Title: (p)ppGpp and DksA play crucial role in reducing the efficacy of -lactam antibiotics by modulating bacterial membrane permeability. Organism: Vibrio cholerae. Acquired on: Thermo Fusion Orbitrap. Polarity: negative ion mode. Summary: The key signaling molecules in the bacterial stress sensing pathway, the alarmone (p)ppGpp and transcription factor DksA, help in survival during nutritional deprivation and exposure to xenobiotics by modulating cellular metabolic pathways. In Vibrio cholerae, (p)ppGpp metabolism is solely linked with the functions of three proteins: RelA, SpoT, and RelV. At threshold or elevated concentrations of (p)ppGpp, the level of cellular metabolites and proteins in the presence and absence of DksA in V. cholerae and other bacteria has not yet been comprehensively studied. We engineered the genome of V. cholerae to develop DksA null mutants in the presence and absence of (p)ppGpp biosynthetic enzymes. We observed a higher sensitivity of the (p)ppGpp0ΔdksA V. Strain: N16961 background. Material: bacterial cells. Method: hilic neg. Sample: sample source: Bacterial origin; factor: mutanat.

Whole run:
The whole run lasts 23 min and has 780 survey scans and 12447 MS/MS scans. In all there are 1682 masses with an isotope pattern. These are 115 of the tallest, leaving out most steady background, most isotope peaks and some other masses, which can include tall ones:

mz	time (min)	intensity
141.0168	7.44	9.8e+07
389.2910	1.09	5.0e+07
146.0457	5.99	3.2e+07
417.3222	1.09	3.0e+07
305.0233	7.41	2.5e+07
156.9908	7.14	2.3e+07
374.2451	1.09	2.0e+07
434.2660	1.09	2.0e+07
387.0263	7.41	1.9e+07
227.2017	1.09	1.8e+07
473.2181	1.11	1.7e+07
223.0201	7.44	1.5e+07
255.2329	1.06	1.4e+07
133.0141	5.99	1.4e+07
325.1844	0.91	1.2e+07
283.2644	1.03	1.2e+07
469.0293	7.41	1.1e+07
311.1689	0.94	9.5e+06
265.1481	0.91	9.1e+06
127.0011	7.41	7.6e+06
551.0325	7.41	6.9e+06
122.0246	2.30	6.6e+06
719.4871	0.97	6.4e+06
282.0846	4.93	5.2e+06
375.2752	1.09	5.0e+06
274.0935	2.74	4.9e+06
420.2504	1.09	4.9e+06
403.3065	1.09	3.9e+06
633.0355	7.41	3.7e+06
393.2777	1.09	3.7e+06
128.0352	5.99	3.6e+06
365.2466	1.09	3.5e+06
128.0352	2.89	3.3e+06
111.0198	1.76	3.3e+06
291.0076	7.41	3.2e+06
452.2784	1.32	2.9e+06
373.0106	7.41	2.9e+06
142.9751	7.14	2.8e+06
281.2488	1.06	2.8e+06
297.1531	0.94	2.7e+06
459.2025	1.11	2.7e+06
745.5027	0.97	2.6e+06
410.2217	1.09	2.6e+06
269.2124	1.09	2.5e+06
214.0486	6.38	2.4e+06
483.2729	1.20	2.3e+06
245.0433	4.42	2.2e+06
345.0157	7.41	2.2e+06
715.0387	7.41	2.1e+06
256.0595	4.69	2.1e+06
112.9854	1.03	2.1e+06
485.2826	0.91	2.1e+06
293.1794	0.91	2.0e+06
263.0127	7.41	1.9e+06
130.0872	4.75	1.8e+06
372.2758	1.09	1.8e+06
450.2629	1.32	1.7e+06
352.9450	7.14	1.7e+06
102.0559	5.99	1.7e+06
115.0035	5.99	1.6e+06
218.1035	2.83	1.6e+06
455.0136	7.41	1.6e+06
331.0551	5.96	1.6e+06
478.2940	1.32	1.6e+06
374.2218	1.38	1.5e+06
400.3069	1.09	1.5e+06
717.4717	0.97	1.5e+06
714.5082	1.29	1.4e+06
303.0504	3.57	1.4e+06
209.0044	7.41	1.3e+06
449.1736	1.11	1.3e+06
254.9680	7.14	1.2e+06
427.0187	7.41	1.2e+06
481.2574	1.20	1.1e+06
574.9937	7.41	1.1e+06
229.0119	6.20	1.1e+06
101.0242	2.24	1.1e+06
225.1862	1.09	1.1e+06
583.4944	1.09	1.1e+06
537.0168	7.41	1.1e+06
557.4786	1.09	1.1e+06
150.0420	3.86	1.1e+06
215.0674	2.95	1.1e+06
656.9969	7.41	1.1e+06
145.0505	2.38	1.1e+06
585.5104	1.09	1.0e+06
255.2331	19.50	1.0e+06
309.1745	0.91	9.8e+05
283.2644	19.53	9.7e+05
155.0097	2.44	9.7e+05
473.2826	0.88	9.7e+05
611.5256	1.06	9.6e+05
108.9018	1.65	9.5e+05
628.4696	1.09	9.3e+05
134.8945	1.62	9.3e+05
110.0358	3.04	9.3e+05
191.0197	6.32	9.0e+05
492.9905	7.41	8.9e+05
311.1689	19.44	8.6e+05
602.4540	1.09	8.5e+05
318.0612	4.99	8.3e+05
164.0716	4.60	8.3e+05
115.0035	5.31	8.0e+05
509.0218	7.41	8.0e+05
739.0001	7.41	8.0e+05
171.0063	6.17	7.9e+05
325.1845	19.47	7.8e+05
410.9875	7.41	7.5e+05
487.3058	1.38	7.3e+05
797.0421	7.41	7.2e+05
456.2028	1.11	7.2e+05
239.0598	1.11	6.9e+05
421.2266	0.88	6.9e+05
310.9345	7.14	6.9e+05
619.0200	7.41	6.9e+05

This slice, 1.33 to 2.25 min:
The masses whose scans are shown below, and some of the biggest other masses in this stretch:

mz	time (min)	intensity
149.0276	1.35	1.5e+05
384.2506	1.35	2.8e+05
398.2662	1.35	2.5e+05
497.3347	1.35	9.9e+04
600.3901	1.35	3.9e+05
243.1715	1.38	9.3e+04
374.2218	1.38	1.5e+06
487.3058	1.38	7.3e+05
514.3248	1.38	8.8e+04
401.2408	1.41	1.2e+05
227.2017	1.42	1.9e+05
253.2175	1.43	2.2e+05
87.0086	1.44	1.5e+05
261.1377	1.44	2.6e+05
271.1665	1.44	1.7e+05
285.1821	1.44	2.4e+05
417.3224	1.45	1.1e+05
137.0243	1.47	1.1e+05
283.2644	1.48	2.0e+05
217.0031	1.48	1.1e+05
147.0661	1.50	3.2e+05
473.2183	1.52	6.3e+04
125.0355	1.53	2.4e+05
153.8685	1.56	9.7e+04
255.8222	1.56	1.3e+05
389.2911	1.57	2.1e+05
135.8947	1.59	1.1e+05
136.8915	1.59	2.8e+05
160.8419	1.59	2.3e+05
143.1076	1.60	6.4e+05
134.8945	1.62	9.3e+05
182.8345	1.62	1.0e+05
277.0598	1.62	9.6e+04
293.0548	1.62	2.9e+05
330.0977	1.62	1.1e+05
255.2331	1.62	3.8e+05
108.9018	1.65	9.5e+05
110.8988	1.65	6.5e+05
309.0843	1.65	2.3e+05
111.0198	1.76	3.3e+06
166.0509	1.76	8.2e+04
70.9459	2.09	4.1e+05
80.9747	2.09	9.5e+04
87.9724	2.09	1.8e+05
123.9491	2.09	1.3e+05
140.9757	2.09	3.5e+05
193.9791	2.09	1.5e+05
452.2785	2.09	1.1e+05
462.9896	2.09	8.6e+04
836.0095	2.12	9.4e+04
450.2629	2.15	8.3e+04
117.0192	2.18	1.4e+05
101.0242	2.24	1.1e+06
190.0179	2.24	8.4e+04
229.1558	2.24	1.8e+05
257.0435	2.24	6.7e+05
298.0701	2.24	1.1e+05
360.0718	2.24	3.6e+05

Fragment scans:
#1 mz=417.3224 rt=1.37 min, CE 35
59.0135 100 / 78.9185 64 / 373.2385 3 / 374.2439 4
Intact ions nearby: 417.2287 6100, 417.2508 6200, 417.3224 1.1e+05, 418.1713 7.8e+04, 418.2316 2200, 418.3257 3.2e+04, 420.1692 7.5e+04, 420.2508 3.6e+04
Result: Ion formula probably C23H45O6-.
Peaks:
  m/z 59.0135 C2H3O2-

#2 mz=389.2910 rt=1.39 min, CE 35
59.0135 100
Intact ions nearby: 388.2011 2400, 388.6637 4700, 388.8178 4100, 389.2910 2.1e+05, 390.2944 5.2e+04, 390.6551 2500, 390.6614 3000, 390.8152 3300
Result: Ion formula probably C21H41O6-.
Peaks:
  m/z 59.0135 C2H3O2-

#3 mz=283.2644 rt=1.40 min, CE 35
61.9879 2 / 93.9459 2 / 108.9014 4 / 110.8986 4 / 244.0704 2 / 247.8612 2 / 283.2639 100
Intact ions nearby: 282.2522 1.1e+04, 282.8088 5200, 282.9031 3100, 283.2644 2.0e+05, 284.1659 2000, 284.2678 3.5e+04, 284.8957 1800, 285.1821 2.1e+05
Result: Ion formula probably C18H35O2-.

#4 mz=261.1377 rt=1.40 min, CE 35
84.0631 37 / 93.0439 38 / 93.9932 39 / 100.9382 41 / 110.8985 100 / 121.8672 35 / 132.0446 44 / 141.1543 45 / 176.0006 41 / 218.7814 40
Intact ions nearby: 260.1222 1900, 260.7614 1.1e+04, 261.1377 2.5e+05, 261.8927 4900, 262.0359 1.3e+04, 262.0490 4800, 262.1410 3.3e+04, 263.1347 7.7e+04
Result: Ion formula probably C12H22ClN2O2-. This ion alone may not settle the call. Much of the strong signal is not assigned to this ion.

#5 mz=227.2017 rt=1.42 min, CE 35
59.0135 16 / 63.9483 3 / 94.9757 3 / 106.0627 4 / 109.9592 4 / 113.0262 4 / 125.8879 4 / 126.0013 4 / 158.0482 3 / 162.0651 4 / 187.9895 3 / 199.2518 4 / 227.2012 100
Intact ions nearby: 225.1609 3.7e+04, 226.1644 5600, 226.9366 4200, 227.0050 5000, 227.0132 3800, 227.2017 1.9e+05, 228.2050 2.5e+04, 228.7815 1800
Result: The ion is C14H27O2-. May be an in-source fragment.

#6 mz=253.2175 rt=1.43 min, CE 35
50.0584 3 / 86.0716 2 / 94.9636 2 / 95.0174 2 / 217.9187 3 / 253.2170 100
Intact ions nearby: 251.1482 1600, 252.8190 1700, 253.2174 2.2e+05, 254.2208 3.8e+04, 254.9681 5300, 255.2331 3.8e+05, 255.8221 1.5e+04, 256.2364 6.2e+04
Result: Ion formula probably C16H29O2-. May be an in-source fragment.

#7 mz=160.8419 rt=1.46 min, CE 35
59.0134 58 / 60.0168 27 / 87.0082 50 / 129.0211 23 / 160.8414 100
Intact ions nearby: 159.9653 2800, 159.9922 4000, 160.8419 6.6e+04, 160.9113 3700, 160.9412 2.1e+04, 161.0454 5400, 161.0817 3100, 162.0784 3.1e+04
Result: Likely inorganic or metal-containing ion. A better scan would help confirm this.

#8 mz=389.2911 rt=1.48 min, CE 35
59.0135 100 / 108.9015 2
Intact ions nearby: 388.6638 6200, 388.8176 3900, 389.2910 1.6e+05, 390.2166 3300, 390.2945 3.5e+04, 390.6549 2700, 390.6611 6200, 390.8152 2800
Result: Ion formula probably C21H41O6-.
Peaks:
  m/z 59.0135 C2H3O2-

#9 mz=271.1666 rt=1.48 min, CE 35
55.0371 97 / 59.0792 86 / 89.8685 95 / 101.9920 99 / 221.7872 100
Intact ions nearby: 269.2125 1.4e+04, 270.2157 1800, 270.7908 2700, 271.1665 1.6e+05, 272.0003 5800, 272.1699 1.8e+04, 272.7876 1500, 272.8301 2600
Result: The ion is C13H23N2O4-. A better scan would help confirm this. Much of the strong signal is not assigned to this ion.

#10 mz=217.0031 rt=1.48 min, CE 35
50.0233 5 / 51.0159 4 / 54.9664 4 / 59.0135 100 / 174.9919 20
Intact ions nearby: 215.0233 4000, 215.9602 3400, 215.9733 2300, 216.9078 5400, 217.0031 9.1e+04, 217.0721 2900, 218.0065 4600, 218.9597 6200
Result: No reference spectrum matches. Formula candidates: C4H11O6P2- 0.12. Losses from the precursor: C2H2O to 174.9919.

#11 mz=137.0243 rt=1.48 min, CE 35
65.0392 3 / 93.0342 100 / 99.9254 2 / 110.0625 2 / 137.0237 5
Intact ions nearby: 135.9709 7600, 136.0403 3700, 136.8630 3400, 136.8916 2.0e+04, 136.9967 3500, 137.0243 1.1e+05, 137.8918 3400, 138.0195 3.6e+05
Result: C7H5O3-; most likely C7H6O3 as [M-H]-. No structure assigned. Likely class: Benzene and substituted derivatives.
Peaks:
  m/z 93.0342 C6H5O- (CO2 lost)
  m/z 137.0237 C7H5O3- (precursor)

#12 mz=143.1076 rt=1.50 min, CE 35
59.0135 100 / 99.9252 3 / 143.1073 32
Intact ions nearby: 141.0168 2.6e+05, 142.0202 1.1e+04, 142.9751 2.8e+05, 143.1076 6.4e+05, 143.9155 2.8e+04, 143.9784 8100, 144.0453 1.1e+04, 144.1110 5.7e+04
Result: C8H15O2-; most likely C8H16O2 as [M-H]-. No structure assigned.
Chance of each structure for C8H16O2 [M-H]-:
  Hexyl acetate, CCCCCCOC(C)=O, p=0.25
  something else, p=0.75
Peaks:
  m/z 59.0135 C2H3O2- (C6H12 lost)
  m/z 143.1073 C8H15O2- (precursor)

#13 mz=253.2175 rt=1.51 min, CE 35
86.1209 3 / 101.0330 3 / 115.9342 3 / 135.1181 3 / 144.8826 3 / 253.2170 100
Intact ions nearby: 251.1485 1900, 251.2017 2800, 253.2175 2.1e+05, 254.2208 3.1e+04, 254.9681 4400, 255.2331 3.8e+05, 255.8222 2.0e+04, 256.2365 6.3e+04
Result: Ion formula probably C16H29O2-.

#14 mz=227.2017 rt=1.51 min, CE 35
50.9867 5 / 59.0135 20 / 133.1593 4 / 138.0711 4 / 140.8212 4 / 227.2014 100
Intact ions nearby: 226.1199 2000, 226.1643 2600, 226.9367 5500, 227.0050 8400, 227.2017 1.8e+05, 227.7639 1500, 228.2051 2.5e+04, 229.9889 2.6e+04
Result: C14H27O2-; most likely C14H28O2 as [M-H]-. No structure assigned.
Chance of each structure for C14H28O2 [M-H]-:
  Dodecyl acetate, CCCCCCCCCCCCOC(C)=O, p=0.12
  something else, p=0.88
Peaks:
  m/z 59.0135 C2H3O2-
  m/z 227.2014 C14H27O2- (precursor)

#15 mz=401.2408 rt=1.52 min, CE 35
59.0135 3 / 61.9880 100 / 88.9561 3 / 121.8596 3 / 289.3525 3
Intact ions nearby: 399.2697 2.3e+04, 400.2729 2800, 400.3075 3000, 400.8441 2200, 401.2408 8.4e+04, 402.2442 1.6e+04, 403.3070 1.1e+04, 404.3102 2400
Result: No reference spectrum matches. Formula candidates: C18H33N4O6- 0.80.

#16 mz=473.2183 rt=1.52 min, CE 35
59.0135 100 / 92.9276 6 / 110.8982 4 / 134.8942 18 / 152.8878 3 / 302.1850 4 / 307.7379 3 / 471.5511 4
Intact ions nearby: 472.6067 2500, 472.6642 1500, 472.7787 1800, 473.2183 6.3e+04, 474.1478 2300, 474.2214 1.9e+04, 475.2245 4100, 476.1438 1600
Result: Ion formula probably C26H33O8-. A better scan would help confirm this.
Peaks:
  m/z 59.0135 C2H3O2-

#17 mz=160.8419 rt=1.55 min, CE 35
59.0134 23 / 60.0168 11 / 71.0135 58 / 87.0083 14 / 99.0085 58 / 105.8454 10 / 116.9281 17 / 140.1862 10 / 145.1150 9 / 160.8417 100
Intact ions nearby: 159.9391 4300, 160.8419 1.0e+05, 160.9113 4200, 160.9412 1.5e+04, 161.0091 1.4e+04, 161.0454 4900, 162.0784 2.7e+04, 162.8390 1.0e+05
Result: Likely inorganic or metal-containing ion. A better scan would help confirm this.

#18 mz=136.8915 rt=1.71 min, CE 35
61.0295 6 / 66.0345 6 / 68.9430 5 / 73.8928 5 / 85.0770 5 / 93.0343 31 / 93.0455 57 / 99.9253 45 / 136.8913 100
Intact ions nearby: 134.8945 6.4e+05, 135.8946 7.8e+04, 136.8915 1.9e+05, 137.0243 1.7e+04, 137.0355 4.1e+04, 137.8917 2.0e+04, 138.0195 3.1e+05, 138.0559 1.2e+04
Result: Likely inorganic or metal-containing ion. A better scan would help confirm this.

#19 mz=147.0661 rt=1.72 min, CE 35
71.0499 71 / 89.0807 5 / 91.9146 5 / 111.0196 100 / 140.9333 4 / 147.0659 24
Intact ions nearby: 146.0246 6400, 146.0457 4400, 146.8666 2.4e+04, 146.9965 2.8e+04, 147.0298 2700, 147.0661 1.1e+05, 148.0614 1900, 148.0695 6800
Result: Ion formula probably C6H11O4-.

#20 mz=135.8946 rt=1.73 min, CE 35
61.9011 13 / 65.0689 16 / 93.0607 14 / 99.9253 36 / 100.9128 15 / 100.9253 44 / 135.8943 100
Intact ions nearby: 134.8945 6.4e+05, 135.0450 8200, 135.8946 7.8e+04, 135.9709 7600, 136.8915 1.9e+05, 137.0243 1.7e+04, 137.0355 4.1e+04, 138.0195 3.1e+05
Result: Likely inorganic or metal-containing ion.

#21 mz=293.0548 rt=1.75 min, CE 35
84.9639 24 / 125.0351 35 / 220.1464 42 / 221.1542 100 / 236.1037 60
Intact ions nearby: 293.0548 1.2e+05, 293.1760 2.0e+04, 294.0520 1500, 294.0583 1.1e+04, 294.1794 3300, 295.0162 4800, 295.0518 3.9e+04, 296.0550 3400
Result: Ion formula probably C10H14ClN2O6-. A better scan would help confirm this. Much of the strong signal is not assigned to this ion.

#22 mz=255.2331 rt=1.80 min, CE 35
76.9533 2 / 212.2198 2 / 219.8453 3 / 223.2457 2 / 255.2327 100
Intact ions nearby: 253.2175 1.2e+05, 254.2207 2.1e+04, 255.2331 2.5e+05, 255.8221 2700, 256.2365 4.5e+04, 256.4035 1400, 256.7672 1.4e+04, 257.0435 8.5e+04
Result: Ion formula probably C16H31O2-.

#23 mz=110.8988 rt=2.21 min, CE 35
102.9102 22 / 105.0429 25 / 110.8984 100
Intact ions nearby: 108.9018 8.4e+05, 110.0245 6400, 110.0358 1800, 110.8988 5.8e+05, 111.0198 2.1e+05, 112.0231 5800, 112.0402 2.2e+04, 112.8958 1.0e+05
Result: Likely inorganic or metal-containing ion. A better scan would help confirm this.

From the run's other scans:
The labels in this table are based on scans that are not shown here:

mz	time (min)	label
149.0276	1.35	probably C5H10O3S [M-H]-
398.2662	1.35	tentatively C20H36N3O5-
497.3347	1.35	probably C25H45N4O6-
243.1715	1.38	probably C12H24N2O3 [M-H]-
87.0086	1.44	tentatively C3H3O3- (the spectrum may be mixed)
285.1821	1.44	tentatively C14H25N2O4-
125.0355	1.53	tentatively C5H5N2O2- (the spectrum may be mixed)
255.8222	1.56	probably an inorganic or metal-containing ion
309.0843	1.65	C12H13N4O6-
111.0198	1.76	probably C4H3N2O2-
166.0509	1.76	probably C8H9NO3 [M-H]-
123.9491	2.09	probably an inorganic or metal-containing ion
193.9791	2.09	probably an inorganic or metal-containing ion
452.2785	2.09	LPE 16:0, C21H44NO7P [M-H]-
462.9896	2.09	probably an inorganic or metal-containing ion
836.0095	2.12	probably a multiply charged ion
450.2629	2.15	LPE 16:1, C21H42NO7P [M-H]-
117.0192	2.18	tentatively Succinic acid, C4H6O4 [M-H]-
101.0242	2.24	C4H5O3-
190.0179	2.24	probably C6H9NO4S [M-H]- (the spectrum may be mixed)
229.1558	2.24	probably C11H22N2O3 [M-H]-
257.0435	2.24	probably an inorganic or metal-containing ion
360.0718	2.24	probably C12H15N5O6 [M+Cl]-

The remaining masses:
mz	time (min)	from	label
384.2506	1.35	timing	probably [M+HCOO]- of the molecule that gives 398.2662 (tentatively C18H33N3O3)
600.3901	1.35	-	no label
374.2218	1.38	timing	probably [M+Cl]- of the molecule that gives 398.2662 (tentatively C18H33N3O3)
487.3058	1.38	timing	probably [M+Cl]- of the molecule that gives 497.3347 (C24H44N4O4)
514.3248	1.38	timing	probably [M+NO3]- of the molecule that gives 497.3347 (C24H44N4O4)
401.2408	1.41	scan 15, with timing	probably [M+NO3]- of the molecule that gives 398.2662 (tentatively C18H33N3O3)
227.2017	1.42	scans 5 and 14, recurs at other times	probably C14H28O2 [M-H]- (perhaps background, or a peak's tail)
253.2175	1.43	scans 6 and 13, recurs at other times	tentatively C16H29O2- (perhaps background, or a peak's tail)
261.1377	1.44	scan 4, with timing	probably [M+Cl]- of the molecule that gives 285.1821 (tentatively C12H22N2O2)
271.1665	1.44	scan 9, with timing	probably [M+HCOO]- of the molecule that gives 285.1821 (tentatively C12H22N2O2)
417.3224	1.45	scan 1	tentatively C23H45O6-
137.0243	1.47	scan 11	probably C7H6O3 [M-H]-
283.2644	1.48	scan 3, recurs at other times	tentatively C18H35O2- (perhaps background, or a peak's tail)
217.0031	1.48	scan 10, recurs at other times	no label (perhaps background, or a peak's tail)
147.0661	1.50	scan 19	tentatively C6H11O4-
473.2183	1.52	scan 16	tentatively C26H33O8-
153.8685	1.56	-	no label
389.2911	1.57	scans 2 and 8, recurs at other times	tentatively C21H41O6- (perhaps background, or a peak's tail)
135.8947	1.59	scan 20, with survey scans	probably an isotope peak of 134.8945
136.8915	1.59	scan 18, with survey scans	probably an isotope peak of 134.8945
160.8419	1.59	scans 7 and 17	probably an inorganic or metal-containing ion
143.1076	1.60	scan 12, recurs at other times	probably C8H16O2 [M-H]- (perhaps background, or a peak's tail)
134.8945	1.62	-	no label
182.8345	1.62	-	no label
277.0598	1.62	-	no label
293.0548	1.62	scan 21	tentatively C10H14ClN2O6- (the spectrum may be mixed)
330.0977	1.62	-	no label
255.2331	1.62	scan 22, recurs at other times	tentatively C16H31O2- (perhaps background, or a peak's tail)
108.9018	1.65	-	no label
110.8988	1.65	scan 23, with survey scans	probably an isotope peak of 108.9018
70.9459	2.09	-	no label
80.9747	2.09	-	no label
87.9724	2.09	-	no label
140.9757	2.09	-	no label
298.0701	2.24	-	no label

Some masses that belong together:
- At 1.35 min, 4 masses probably come from one molecule, C18H33N3O3: 398.2662 [M+CH3COO]-, 384.2506 [M+HCOO]-, 374.2218 [M+Cl]- and 401.2408 [M+NO3]-.
- At 1.35 min, 3 masses probably come from one molecule, C24H44N4O4: 497.3347 [M+HCOO]-, 487.3058 [M+Cl]- and 514.3248 [M+NO3]-.
- At 1.44 min, 3 masses probably come from one molecule, C12H22N2O2: 285.1821 [M+CH3COO]-, 271.1665 [M+HCOO]- and 261.1377 [M+Cl]-.